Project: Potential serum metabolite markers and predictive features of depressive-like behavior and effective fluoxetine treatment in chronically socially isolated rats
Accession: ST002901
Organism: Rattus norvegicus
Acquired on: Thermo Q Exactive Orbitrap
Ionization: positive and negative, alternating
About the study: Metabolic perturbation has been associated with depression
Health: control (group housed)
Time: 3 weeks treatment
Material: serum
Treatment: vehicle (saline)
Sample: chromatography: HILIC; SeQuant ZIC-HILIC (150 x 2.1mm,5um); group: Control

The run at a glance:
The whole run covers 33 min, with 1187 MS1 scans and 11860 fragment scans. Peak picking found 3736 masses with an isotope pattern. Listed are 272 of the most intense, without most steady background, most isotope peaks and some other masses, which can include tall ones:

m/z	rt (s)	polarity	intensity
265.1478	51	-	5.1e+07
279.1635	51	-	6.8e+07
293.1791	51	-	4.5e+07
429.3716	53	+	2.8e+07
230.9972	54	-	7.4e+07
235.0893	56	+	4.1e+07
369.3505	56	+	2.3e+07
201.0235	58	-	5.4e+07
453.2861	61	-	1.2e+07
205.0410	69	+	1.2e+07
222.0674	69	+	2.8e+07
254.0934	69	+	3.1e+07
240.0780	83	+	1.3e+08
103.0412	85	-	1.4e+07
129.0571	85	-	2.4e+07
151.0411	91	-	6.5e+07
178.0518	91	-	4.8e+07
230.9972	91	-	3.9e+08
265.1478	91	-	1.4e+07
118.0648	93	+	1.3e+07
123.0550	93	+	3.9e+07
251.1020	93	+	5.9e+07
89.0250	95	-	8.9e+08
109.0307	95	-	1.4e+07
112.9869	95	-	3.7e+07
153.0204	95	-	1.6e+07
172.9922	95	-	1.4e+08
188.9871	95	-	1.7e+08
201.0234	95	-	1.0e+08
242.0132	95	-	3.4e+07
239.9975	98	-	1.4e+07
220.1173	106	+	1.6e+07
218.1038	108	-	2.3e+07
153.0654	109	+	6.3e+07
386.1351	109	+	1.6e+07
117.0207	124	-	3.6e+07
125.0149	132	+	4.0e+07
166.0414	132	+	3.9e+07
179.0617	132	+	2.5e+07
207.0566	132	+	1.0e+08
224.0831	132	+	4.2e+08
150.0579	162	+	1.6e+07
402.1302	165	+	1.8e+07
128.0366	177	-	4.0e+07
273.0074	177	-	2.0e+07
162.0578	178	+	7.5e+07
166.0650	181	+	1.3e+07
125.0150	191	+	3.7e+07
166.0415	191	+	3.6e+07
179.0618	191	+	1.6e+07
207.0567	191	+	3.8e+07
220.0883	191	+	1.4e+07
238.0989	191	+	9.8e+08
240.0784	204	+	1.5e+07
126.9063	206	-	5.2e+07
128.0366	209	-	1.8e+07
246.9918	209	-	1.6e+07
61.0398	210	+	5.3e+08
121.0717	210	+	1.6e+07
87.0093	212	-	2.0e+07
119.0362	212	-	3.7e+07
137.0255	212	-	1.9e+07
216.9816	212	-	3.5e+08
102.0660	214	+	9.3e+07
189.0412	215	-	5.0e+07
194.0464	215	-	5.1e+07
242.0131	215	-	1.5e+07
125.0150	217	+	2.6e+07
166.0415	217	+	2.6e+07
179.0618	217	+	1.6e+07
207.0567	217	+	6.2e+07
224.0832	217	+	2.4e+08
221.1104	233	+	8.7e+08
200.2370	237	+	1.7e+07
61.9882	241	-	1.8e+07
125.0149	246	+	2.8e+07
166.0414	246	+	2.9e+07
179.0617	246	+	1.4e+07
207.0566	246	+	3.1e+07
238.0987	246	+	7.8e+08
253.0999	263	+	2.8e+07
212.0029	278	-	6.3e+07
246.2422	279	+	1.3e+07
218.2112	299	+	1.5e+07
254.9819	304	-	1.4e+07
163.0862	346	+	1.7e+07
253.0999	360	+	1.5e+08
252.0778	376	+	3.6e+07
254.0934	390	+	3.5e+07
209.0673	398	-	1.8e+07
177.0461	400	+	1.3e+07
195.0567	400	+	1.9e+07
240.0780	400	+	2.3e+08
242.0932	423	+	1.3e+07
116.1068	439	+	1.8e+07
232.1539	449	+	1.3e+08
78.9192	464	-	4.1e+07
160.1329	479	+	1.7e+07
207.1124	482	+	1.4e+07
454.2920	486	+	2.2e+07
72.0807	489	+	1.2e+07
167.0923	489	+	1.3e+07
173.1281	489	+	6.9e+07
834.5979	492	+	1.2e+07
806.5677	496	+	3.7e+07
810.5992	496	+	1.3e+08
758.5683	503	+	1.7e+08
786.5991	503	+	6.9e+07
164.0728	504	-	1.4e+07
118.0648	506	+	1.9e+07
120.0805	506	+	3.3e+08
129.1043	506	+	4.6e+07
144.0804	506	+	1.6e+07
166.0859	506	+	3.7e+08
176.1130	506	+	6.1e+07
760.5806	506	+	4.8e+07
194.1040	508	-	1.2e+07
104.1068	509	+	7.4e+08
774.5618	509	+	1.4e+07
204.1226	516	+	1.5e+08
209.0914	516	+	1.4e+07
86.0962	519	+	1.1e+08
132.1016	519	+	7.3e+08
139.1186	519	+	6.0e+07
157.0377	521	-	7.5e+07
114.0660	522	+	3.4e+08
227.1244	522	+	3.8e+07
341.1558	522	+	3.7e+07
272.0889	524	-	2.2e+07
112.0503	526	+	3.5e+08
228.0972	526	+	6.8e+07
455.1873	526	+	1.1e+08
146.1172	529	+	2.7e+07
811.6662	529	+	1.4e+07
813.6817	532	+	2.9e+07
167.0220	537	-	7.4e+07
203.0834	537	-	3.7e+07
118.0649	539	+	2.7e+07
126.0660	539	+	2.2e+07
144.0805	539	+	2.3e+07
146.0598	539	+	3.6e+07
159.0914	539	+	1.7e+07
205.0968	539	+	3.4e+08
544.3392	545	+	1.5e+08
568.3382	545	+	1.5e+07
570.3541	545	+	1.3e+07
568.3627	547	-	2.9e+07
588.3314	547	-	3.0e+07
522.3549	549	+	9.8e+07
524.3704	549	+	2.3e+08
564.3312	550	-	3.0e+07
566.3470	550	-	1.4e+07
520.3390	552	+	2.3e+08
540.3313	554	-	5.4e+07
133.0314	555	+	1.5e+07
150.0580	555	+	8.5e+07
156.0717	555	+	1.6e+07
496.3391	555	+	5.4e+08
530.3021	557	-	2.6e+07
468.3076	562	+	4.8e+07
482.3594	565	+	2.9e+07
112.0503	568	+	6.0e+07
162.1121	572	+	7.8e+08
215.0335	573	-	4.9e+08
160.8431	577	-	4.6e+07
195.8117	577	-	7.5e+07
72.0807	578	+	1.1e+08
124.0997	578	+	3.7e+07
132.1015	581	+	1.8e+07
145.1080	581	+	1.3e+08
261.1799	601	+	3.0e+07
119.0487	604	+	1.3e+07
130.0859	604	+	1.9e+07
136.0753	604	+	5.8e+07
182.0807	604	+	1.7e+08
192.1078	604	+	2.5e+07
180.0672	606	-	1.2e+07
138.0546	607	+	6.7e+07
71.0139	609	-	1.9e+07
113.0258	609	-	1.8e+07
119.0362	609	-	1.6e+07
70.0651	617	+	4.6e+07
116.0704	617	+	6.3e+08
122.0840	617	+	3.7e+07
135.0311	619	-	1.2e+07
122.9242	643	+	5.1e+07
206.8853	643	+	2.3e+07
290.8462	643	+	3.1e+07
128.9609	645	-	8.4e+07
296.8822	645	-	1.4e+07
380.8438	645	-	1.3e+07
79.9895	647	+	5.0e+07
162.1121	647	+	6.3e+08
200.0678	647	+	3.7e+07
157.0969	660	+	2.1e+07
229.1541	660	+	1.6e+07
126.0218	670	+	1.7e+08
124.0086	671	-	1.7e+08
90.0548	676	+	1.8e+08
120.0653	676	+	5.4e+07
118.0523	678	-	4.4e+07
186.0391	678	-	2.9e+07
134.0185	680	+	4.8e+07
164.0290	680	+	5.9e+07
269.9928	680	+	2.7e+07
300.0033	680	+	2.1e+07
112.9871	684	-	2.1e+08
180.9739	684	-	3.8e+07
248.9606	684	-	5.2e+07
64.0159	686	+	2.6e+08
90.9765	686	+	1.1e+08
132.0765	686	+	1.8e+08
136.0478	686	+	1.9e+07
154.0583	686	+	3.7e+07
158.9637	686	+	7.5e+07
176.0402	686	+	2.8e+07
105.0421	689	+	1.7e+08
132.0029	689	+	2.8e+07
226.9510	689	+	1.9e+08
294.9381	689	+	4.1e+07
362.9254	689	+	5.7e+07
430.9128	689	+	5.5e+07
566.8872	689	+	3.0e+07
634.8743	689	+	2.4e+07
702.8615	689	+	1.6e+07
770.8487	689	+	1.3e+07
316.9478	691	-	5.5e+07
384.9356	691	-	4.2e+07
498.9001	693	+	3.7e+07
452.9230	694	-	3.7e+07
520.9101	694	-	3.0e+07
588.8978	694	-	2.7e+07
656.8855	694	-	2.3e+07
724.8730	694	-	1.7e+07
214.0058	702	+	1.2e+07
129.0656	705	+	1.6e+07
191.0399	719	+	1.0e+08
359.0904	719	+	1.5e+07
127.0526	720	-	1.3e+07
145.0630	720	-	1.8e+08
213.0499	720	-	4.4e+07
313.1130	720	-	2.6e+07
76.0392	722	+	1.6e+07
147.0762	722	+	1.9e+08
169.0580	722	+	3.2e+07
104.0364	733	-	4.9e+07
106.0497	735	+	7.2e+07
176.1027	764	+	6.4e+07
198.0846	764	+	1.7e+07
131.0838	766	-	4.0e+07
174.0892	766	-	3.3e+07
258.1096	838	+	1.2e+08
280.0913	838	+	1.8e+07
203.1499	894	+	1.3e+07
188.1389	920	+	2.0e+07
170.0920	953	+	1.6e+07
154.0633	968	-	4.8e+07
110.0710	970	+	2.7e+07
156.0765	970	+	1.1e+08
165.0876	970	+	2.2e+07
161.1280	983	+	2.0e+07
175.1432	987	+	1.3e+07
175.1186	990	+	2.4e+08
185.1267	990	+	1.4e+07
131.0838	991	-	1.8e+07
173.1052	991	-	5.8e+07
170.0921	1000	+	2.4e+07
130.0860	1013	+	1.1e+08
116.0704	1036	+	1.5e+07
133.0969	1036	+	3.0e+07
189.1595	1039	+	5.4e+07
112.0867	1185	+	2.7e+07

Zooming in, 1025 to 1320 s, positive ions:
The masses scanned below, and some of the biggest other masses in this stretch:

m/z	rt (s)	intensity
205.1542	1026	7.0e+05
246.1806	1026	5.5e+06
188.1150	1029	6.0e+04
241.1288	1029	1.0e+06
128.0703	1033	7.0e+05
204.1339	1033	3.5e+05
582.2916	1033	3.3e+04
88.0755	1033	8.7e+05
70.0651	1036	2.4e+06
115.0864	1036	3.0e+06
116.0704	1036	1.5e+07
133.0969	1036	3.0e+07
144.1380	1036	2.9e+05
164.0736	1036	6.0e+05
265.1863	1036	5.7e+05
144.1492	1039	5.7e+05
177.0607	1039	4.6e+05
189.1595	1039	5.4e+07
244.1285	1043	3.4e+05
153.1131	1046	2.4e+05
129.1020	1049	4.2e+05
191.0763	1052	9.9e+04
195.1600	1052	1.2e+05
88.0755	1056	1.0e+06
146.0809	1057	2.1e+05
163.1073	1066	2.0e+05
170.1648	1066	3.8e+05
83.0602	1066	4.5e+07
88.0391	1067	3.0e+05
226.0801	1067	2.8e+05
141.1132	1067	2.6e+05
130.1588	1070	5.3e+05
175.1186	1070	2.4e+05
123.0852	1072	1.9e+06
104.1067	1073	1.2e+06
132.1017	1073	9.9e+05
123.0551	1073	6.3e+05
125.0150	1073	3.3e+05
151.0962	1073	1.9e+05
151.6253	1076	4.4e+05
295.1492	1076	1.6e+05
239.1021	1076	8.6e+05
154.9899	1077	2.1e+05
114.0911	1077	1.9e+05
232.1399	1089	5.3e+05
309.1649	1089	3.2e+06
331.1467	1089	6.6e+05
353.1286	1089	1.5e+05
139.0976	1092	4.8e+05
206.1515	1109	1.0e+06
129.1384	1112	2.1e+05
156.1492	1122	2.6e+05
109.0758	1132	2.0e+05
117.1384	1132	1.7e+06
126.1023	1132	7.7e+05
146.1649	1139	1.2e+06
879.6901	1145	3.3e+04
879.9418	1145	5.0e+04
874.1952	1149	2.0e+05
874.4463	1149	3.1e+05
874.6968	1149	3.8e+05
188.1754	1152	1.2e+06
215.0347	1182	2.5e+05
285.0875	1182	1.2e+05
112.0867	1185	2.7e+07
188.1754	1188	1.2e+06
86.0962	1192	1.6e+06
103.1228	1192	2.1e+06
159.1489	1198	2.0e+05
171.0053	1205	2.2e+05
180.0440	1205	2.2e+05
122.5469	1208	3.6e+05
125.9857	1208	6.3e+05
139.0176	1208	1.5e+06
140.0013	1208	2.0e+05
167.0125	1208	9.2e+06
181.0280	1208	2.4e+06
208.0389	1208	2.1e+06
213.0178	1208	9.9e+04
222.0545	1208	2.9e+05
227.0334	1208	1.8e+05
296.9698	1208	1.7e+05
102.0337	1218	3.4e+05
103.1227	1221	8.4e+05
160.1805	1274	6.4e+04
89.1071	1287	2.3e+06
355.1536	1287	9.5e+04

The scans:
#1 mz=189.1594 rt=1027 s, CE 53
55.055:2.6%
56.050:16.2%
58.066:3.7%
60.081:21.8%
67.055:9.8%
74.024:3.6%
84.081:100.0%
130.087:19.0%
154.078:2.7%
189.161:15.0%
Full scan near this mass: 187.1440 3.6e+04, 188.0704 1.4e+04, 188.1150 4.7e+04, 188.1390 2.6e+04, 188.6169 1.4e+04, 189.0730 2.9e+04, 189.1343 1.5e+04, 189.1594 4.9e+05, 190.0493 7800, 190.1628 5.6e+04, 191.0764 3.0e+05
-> Nepsilon,nepsilon,nepsilon-trimethyllysine, C9H20N2O2, [M+H]+, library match (level 2). SMILES C[N+](C)(C)CCCCC(N)C(=O)[O-].
Fragment ions: 56.050 C3H6N+ | 60.081 C3H10N+ protonated trimethylamine | 67.055 C5H7+ | 74.024 C2H4NO2+ | 84.081 C5H10N+ | 130.087 C6H12NO2+ | 189.161 precursor

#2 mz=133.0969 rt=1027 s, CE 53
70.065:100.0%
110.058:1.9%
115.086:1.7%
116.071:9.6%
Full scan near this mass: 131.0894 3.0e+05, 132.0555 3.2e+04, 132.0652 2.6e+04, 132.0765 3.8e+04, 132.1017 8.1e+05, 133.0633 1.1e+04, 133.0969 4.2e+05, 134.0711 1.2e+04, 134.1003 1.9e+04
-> Likely Ornithine, NCCCC(N)C(=O)O (C5H12N2O2, [M+H]+).
Fragment ions: 70.065 C4H8N+ | 116.071 C5H10NO2+
Structure candidates for C5H12N2O2 [M+H]+, most likely first: Ornithine, NCCCC(N)C(=O)O, p=83% | something else, p=17%

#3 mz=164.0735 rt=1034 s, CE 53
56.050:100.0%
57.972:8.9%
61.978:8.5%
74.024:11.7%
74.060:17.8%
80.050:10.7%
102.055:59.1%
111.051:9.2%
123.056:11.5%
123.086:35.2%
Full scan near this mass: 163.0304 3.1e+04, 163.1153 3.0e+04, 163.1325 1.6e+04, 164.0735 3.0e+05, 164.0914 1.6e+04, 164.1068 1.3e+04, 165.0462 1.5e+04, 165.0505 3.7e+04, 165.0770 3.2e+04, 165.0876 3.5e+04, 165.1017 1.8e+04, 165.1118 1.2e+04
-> [M]+ of C6H14NO2S: S-methylmethionine, C[S+](C)CCC(N)C(=O)O.
Fragment ions: 56.050 C3H6N+ | 74.024 C2H4NO2+ | 74.060 C3H8NO+ | 80.050 C5H6N+ | 102.055 C4H8NO2+ (piece *CCC(N)C(=O)O)
Structure candidates for C6H14NO2S [M]+, most likely first: S-methylmethionine, C[S+](C)CCC(N)C(=O)O, p=92% | something else, p=8%

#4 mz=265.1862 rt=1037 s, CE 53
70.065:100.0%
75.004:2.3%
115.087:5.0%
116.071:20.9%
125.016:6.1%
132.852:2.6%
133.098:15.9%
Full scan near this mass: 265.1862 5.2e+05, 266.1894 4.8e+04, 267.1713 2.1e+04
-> Elutes with scan 2, and the two masses fit one molecule, C5H12N2O2, as [M+H]+ there and [2M+H]+ here. So this ion is probably C10H25N4O4+.
Fragment ions: 70.065 C4H8N+ | 115.087 C5H11N2O+ | 116.071 C5H10NO2+ | 133.098 C5H13N2O2+

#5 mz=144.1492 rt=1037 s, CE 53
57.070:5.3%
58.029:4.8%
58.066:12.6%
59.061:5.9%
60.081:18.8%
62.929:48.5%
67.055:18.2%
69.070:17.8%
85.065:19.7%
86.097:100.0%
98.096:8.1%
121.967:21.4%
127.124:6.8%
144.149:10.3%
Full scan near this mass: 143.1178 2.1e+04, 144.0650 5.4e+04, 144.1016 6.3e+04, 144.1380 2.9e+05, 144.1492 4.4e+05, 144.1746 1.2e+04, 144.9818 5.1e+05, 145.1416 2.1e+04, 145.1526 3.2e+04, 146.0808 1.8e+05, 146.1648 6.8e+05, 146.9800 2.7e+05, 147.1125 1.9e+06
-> Ion C7H18N3+, likely [M+H]+ of C7H17N3; structure open. Class: Organonitrogen compounds.
Fragment ions: 57.070 C4H9+ | 58.066 C3H8N+ | 59.061 C2H7N2+ | 60.081 C3H10N+ | 67.055 C5H7+ | 69.070 C5H9+ | 86.097 C5H12N+ | 98.096 C6H12N+ | 127.124 C7H15N2+ | 144.149 precursor
Structure candidates for C7H17N3 [M+H]+, most likely first: N'-(5-aminopentyl)ethanimidamide, CC(=N)NCCCCCN (in silico), p=7% | N-(5-aminopentyl)-N'-methylmethanimidamide, CN=CNCCCCCN, p=4% | something else, p=89%

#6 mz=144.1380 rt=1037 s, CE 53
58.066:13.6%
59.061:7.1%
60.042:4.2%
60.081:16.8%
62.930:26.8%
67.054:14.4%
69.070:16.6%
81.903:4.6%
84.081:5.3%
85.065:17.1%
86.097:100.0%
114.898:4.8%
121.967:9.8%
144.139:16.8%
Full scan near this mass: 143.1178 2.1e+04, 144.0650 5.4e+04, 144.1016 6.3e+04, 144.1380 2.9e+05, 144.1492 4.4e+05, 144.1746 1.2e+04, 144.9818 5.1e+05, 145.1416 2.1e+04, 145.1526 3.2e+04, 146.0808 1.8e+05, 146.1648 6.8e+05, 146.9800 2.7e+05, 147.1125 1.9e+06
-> The ion is C8H18NO+.
Fragment ions: 58.066 C3H8N+ | 60.081 C3H10N+ | 67.054 C5H7+ | 69.070 C5H9+ | 84.081 C5H10N+ | 85.065 C5H9O+ | 86.097 C5H12N+ | 144.139 precursor
Structure candidates for C8H17NO [M+H]+, most likely first: 4-(propylamino)pentan-2-one, CCCNC(C)CC(C)=O, p=30% | something else, p=70%

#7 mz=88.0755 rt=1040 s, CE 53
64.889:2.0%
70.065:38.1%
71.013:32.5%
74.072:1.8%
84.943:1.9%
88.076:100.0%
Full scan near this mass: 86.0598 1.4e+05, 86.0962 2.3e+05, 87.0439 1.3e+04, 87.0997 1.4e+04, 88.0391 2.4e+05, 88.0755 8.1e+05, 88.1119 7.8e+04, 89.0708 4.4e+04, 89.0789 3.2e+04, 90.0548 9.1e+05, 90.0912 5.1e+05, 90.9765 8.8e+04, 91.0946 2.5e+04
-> Ion C4H10NO+, likely [M+H]+ of C4H9NO; structure open.
Fragment ions: 70.065 C4H8N+ | 88.076 precursor
Structure candidates for C4H9NO [M+H]+, most likely first: 2-(1-Aziridinyl)ethanol, OCCN1CC1, p=29% | Morpholine, C1COCCN1, p=9% | N-butan-2-ylidenehydroxylamine, CCC(C)=NO, p=8% | butanal oxime, CCCC=NO, p=8% | something else, p=46%

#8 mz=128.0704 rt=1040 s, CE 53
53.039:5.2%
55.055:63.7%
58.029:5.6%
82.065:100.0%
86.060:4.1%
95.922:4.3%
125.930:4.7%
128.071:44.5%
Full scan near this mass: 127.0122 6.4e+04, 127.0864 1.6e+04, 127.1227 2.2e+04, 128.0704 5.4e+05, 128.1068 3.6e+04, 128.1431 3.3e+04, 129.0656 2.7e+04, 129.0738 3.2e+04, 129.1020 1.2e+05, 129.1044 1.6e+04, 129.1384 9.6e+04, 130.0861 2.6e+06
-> The ion is C6H10NO2+.
Fragment ions: 53.039 C4H5+ | 55.055 C4H7+ | 58.029 C2H4NO+ | 82.065 C5H8N+ | 86.060 C4H8NO+ | 128.071 precursor

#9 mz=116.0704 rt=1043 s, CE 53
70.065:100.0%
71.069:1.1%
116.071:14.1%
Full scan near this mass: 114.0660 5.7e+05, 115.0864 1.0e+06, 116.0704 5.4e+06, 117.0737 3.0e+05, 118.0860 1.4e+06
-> This mass peaks at the same time as that of scan 2, and the two masses fit one molecule, C5H12N2O2, as [M+H]+ there and [M+H-NH3]+ here. Going by this scan only: [M+H]+ of C5H9NO2: Proline, O=C(O)C1CCCN1.
Fragment ions: 70.065 C4H8N+ pyrrolinium (proline/pyrrolidine immonium) | 116.071 precursor
Structure candidates for C5H9NO2 [M+H]+, most likely first: Proline, O=C(O)C1CCCN1, p=92% | something else, p=8%

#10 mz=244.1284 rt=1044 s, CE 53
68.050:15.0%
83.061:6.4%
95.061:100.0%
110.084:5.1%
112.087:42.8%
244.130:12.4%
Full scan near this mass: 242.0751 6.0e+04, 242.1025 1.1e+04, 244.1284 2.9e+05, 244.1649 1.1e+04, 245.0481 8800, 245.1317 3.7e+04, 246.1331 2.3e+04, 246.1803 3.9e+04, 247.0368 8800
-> Ion C10H18N3O4+, likely [M+H]+ of C10H17N3O4; structure open.
Fragment ions: 68.050 C4H6N+ | 83.061 C4H7N2+ | 95.061 C5H7N2+ | 112.087 C5H10N3+ | 244.130 precursor

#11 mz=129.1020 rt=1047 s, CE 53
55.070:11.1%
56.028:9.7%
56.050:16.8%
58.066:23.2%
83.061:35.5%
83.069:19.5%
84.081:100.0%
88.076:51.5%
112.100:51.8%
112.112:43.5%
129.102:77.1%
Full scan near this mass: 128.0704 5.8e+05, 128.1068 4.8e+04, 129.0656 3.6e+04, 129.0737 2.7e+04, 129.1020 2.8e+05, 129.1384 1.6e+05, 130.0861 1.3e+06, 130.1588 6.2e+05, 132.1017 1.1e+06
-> The ion is C6H13N2O+.
Fragment ions: 56.050 C3H6N+ | 58.066 C3H8N+ | 83.061 C4H7N2+ | 84.081 C5H10N+ | 88.076 C4H10NO+ | 129.102 precursor

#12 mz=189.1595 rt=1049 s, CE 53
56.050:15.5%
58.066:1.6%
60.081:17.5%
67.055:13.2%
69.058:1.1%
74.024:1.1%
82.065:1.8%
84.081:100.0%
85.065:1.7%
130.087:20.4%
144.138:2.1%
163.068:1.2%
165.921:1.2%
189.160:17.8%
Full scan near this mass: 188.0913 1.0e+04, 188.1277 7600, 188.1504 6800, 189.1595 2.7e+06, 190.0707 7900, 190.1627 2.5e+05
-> Nepsilon,nepsilon,nepsilon-trimethyllysine, C9H20N2O2, [M+H]+, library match (level 2). SMILES C[N+](C)(C)CCCCC(N)C(=O)[O-].
Fragment ions: 56.050 C3H6N+ | 60.081 C3H10N+ protonated trimethylamine | 67.055 C5H7+ | 74.024 C2H4NO2+ | 84.081 C5H10N+ | 85.065 C5H9O+ | 130.087 C6H12NO2+ | 144.138 C8H18NO+ | 189.160 precursor

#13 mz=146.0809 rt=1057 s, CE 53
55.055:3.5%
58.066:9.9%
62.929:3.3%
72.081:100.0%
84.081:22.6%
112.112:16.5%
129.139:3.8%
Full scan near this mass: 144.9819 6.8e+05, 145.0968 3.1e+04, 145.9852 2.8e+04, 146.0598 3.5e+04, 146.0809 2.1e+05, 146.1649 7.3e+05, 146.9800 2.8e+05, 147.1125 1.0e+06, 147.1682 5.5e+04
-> Ion C6H12NO3+, likely [M+H]+ of C6H11NO3; structure open. Class: Carboxylic acids and derivatives.
Fragment ions: 58.066 C3H8N+ | 72.081 C4H10N+ | 84.081 C5H10N+

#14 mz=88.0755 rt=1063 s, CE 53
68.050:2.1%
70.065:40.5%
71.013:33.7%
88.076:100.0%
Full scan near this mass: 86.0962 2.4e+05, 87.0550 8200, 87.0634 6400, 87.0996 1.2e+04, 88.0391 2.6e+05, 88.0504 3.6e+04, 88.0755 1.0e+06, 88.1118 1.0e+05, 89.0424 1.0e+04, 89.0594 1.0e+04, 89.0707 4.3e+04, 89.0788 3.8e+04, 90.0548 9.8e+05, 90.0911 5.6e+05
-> Ion C4H10NO+, likely [M+H]+ of C4H9NO; structure open.
Fragment ions: 70.065 C4H8N+ | 88.076 precursor
Structure candidates for C4H9NO [M+H]+, most likely first: 2-(1-Aziridinyl)ethanol, OCCN1CC1, p=17% | pyrrolidin-3-ol, OC1CCNC1, p=6% | Morpholine, C1COCCN1, p=6% | 3-aminobutan-2-one, CC(=O)C(C)N, p=4% | something else, p=67%

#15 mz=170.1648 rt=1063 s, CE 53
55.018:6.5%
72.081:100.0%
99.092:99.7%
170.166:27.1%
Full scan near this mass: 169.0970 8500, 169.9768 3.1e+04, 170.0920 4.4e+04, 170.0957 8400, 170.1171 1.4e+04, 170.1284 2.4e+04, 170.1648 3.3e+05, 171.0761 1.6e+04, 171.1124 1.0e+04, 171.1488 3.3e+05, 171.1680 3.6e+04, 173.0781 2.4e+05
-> The ion is C9H20N3+.
Fragment ions: 72.081 C4H10N+ | 99.092 C5H11N2+ | 170.166 precursor

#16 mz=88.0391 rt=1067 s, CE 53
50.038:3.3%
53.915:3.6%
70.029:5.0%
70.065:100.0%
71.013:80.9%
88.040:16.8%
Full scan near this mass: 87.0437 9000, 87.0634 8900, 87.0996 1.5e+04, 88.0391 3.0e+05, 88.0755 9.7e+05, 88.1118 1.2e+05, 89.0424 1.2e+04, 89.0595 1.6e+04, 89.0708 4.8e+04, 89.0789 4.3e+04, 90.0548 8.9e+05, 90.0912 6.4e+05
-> The ion is C3H6NO2+. This scan alone may not settle the call. The spectrum may be mixed.

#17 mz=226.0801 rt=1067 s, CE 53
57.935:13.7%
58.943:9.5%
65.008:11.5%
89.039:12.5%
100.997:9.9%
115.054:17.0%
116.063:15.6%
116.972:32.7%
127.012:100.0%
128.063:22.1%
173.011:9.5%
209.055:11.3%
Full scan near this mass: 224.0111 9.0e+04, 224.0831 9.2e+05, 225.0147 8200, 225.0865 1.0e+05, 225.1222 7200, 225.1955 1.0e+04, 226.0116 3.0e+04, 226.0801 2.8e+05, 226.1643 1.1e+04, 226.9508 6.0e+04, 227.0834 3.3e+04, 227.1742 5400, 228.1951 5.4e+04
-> The ion is C12H15ClNO+. What was isolated is the M+2 isotope of that ion.

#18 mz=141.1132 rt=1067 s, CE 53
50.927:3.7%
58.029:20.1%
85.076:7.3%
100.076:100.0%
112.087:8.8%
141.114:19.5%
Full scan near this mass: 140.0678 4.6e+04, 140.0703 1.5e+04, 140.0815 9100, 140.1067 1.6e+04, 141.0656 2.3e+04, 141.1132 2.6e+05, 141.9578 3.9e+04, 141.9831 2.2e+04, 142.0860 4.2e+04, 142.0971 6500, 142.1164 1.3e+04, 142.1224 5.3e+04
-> Tentative composition C6H13N4+. Some main peaks are unassigned, so the spectrum may be mixed.

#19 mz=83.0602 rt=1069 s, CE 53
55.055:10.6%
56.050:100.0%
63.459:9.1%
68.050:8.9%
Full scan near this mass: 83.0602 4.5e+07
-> Ion C4H7N2+, likely [M+H]+ of C4H6N2; structure open.
Fragment ions: 56.050 C3H6N+

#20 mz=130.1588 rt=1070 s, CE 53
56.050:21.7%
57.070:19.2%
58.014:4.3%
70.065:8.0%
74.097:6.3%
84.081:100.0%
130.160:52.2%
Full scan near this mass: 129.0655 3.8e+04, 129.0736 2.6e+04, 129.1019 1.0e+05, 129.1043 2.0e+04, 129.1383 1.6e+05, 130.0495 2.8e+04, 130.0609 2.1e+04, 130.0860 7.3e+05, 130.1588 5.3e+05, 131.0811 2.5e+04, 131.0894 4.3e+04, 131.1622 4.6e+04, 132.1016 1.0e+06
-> Tentative composition C8H20N+. The spectrum may be mixed.

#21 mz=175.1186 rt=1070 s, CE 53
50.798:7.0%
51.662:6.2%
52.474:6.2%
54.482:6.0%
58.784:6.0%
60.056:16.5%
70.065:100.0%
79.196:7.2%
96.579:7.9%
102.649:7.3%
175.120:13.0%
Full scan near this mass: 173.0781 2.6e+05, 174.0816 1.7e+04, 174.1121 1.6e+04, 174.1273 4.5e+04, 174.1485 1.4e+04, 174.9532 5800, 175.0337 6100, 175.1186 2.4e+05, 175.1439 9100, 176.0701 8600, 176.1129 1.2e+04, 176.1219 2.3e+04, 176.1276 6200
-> Likely Arginine, NC(N)=NCCCC(N)C(=O)O (C6H14N4O2, [M+H]+).
Fragment ions: 70.065 C4H8N+ | 175.120 precursor
Structure candidates for C6H14N4O2 [M+H]+, most likely first: Arginine, NC(N)=NCCCC(N)C(=O)O, p=73% | something else, p=27%

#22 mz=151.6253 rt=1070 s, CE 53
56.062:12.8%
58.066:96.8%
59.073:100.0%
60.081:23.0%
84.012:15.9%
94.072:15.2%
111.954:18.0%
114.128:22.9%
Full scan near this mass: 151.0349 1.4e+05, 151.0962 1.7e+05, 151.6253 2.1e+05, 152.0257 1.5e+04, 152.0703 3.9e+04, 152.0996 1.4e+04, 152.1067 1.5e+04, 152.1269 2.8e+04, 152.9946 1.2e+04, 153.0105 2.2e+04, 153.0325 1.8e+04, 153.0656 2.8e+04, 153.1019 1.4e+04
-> Not annotated.

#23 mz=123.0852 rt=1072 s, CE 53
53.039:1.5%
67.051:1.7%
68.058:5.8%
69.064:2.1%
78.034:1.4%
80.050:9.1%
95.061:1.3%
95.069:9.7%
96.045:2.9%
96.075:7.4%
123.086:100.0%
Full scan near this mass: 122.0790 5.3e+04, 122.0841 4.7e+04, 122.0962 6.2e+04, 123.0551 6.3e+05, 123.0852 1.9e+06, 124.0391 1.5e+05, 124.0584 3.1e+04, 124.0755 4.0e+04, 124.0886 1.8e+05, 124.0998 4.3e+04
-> Mass differences fit HCN to 96.075.

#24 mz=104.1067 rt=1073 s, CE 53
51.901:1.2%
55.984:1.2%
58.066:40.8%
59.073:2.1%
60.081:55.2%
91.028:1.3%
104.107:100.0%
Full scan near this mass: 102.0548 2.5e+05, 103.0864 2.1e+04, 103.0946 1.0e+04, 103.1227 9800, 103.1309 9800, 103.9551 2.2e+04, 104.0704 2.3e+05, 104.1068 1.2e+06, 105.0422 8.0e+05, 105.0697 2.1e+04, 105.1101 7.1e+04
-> Tentatively Choline, C[N+](C)(C)CCO (C5H14NO, [M]+).
Fragment ions: 58.066 C3H8N+ | 60.081 C3H10N+ | 104.107 precursor
Structure candidates for C5H14NO [M]+, most likely first: Choline, C[N+](C)(C)CCO, p=59% | something else, p=41%

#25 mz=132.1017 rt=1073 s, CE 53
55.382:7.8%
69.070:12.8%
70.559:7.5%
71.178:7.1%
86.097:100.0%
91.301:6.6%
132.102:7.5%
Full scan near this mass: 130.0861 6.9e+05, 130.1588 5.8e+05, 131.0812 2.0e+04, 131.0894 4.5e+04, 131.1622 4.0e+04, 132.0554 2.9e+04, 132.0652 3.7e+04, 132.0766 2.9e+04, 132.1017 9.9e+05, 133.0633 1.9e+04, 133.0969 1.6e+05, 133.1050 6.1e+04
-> Tentatively Isoleucine, CCC(C)C(N)C(=O)O or a related isomer (C6H13NO2, [M+H]+).
Fragment ions: 69.070 C5H9+ | 86.097 C5H12N+ | 132.102 precursor
Structure candidates for C6H13NO2 [M+H]+, most likely first: Isoleucine, CCC(C)C(N)C(=O)O, p=26% | Leucine, CC(C)CC(N)C(=O)O, p=9% | Norleucine, CCCCC(N)C(=O)O, p=3% | something else, p=62%

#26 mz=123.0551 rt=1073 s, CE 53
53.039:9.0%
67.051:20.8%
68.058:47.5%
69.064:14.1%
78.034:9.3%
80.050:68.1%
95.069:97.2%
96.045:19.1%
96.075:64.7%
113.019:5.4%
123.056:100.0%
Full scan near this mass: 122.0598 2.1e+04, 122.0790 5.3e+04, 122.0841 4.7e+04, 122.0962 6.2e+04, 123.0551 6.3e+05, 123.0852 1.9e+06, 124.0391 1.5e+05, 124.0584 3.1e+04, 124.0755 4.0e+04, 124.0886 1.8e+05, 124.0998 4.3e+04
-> The ion is C6H7N2O+. The spectrum may be mixed.

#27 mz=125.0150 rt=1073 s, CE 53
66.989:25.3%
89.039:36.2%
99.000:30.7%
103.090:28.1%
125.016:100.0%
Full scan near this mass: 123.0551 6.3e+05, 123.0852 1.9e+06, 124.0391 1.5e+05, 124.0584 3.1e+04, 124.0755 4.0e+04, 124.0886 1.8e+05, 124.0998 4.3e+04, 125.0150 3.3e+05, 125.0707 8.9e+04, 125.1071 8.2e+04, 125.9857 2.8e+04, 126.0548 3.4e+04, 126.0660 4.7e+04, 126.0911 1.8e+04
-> Tentative composition C7H6Cl+. May be an in-source fragment.
Fragment ions: 89.039 C7H5+ | 99.000 C5H4Cl+ | 125.016 precursor

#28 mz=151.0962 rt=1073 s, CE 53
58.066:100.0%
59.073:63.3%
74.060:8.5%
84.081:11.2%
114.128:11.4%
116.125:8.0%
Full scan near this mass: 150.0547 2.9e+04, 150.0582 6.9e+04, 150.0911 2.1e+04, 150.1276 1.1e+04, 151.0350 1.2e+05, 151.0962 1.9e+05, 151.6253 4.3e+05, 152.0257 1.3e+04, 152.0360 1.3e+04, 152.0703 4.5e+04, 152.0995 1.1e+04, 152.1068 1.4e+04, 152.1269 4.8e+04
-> Unknown.

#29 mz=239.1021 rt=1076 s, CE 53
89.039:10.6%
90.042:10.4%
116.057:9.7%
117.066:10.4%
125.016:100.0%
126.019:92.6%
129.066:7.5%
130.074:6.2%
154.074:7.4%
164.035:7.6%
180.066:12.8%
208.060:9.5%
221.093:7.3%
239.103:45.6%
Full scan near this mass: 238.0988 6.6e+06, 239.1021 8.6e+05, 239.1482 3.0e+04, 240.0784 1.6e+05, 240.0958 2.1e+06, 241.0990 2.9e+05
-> The ion is C13H17ClNO+. What was isolated is the M+1 isotope of that ion.

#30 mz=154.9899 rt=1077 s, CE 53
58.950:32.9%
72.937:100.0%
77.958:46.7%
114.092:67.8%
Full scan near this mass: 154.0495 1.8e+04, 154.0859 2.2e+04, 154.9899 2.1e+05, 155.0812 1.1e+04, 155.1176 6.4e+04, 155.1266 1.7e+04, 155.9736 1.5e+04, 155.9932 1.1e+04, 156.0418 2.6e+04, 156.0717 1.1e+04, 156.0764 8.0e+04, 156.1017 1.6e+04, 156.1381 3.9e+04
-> Likely inorganic or metal-containing ion.

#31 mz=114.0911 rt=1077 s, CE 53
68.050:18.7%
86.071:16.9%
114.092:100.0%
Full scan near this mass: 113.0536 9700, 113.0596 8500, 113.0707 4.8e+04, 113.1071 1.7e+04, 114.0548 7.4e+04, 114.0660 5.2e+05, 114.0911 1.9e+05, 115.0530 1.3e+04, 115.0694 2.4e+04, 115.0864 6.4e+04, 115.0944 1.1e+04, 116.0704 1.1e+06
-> Ion C6H12NO+, likely [M+H]+ of C6H11NO; structure open. The spectrum may be mixed.
Fragment ions: 68.050 C4H6N+ | 114.092 precursor
Structure candidates, most likely first: Leucine, CC(C)CC(N)C(=O)O as [M+H-H2O]+, p=9% | Caprolactam, OC1=NCCCCC1 as [M+H]+, p=3% | 1-Ethyl-2-pyrrolidinone, CCN1CCCC1=O as [M+H]+, p=3% | something else, p=85%

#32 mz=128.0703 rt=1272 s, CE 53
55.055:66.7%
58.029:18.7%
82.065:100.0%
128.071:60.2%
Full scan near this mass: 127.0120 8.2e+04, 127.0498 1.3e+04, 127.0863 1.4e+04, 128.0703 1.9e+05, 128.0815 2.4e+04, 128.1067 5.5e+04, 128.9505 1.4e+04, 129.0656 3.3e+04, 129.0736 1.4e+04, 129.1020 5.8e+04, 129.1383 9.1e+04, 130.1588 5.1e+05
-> The ion is C6H10NO2+.
Fragment ions: 55.055 C4H7+ | 58.029 C2H4NO+ | 82.065 C5H8N+ | 128.071 precursor
Structure candidates for C6H9NO2 [M+H]+, most likely first: 2,3,4,5-tetrahydropyridine-2-carboxylic acid, O=C(O)C1CCCC=N1, p=13% | 4-Methylene-proline, C=C1CNC(C(=O)O)C1, p=7% | 3-azabicyclo[3.1.0]hexane-2-carboxylic acid, O=C(O)C1NCC2CC21, p=6% | something else, p=74%

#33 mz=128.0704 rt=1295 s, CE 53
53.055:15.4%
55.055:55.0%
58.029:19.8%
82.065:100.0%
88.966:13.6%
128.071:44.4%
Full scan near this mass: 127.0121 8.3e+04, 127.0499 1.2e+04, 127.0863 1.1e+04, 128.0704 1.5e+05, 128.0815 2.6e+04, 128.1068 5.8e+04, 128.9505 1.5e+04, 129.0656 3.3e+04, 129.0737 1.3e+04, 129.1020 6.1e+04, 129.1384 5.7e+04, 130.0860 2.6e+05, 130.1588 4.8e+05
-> The ion is C6H10NO2+.
Fragment ions: 55.055 C4H7+ | 58.029 C2H4NO+ | 82.065 C5H8N+ | 128.071 precursor
Structure candidates for C6H9NO2 [M+H]+, most likely first: 2,3,4,5-tetrahydropyridine-2-carboxylic acid, O=C(O)C1CCCC=N1, p=25% | 4-Methylene-proline, C=C1CNC(C(=O)O)C1, p=12% | Baikiain, O=C(O)C1CC=CCN1, p=5% | something else, p=58%

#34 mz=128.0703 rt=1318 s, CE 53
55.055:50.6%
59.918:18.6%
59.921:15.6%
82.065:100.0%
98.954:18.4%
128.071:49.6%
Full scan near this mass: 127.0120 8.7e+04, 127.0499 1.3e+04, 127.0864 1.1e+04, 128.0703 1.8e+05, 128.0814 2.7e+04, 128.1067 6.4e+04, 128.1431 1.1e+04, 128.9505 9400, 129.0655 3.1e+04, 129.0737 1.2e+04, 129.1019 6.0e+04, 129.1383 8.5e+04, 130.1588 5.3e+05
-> The ion is C6H10NO2+.
Fragment ions: 55.055 C4H7+ | 82.065 C5H8N+ | 128.071 precursor
Structure candidates for C6H9NO2 [M+H]+, most likely first: 2,3,4,5-tetrahydropyridine-2-carboxylic acid, O=C(O)C1CCCC=N1, p=24% | 4-Methylene-proline, C=C1CNC(C(=O)O)C1, p=11% | 4-methyl-2-pyrroline-5-carboxylic acid, CC1C=CNC1C(=O)O, p=10% | something else, p=55%

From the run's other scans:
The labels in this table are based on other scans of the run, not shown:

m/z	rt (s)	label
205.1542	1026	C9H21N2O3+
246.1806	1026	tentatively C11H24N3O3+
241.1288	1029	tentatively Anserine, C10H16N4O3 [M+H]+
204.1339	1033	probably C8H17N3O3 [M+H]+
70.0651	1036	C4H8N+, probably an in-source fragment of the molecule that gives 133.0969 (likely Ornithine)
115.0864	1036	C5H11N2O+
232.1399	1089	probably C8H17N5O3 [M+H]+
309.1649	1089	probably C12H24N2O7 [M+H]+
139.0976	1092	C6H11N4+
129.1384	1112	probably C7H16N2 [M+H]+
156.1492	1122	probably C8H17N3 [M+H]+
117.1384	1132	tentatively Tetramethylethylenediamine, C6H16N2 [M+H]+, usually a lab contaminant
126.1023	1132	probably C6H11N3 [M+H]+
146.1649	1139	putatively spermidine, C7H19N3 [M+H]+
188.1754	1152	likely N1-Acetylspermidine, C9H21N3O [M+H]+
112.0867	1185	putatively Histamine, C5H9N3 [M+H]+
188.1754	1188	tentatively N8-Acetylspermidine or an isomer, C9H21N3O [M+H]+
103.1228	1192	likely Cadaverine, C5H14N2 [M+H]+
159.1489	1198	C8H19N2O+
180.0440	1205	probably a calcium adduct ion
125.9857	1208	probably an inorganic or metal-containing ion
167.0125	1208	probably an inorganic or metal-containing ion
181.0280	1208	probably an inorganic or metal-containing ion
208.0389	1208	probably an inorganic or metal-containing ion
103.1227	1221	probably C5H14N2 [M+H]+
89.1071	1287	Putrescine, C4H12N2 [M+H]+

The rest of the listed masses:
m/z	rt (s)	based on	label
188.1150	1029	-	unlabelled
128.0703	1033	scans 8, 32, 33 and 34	C6H10NO2+
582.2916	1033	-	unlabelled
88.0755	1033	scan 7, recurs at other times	probably C4H9NO [M+H]+ (perhaps background, or a peak's tail)
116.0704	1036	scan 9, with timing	Proline, C5H9NO2 [M+H]+, though it may just be [M+H-NH3]+ of the molecule that gives 133.0969 (likely Ornithine)
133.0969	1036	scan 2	likely Ornithine, C5H12N2O2 [M+H]+
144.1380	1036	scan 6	C8H18NO+
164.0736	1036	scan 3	S-methylmethionine, C6H14NO2S [M]+
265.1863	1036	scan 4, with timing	probably [2M+H]+ of the molecule that gives 133.0969 (likely Ornithine)
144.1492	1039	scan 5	probably C7H17N3 [M+H]+
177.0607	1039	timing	probably [M+2Na-H]+ of the molecule that gives 133.0969 (likely Ornithine)
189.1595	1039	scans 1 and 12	putatively Nepsilon,nepsilon,nepsilon-trimethyllysine, C9H20N2O2 [M+H]+
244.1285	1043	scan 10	probably C10H17N3O4 [M+H]+
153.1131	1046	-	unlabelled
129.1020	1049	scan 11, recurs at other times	C6H13N2O+ (perhaps background, or a peak's tail)
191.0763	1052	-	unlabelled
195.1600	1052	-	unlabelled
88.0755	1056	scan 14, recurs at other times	probably C4H9NO [M+H]+ (perhaps background, or a peak's tail)
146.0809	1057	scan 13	probably C6H11NO3 [M+H]+
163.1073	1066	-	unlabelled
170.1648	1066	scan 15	C9H20N3+
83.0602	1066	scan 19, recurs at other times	probably C4H6N2 [M+H]+ (perhaps background, or a peak's tail)
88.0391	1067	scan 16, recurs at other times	probably C3H6NO2+ (the spectrum may be mixed) (perhaps background, or a peak's tail)
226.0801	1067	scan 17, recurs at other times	perhaps an isotope peak of C12H15ClNO+ (perhaps background, or a peak's tail)
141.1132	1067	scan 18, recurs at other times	tentatively C6H13N4+ (the spectrum may be mixed) (perhaps background, or a peak's tail)
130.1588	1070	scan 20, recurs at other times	tentatively C8H20N+ (the spectrum may be mixed) (perhaps background, or a peak's tail)
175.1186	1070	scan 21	likely Arginine, C6H14N4O2 [M+H]+
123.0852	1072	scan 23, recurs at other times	unlabelled (perhaps background, or a peak's tail)
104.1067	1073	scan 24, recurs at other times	tentatively Choline, C5H14NO [M]+ (perhaps background, or a peak's tail)
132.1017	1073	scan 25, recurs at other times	tentatively Isoleucine or an isomer, C6H13NO2 [M+H]+ (perhaps background, or a peak's tail)
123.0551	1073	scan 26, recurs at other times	probably C6H7N2O+ (the spectrum may be mixed) (perhaps background, or a peak's tail)
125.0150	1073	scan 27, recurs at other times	tentatively C7H6Cl+ (perhaps background, or a peak's tail)
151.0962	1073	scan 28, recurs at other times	unlabelled (perhaps background, or a peak's tail)
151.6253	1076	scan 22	unlabelled
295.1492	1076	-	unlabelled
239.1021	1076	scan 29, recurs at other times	perhaps an isotope peak of C13H17ClNO+ (perhaps background, or a peak's tail)
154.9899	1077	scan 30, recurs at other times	probably an inorganic or metal-containing ion (perhaps background, or a peak's tail)
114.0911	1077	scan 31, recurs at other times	probably C6H11NO [M+H]+ (the spectrum may be mixed) (perhaps background, or a peak's tail)
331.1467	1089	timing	probably [M+Na]+ of the molecule that gives 309.1649 (C12H24N2O7)
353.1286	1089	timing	probably [M+2Na-H]+ of the molecule that gives 309.1649 (C12H24N2O7)
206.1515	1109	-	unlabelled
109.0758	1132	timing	probably [M+H-NH3]+ of the molecule that gives 126.1023 (C6H11N3)
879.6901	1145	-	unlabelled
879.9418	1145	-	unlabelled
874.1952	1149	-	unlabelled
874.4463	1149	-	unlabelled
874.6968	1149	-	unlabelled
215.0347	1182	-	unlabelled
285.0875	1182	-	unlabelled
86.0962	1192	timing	probably [M+H-NH3]+ of the molecule that gives 103.1228 (likely Cadaverine)
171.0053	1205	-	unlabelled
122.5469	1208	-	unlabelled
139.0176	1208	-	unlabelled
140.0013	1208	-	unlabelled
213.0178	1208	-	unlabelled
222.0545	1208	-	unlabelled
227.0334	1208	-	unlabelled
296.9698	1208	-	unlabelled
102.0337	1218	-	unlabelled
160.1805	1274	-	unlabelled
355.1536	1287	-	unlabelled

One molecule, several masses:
- At 1036 s, 4 masses probably come from one molecule, likely Ornithine (C5H12N2O2): 133.0969 [M+H]+, 177.0607 [M+2Na-H]+, 265.1863 [2M+H]+ and 70.0651 fragment.
- At 1089 s, 3 masses probably come from one molecule, C12H24N2O7: 309.1649 [M+H]+, 331.1467 [M+Na]+ and 353.1286 [M+2Na-H]+.
- At 1132 s, 2 masses probably come from one molecule, C6H11N3: 126.1023 [M+H]+ and 109.0758 [M+H-NH3]+.
- At 1192 s, 2 masses probably come from one molecule, likely Cadaverine (C5H14N2): 103.1228 [M+H]+ and 86.0962 [M+H-NH3]+.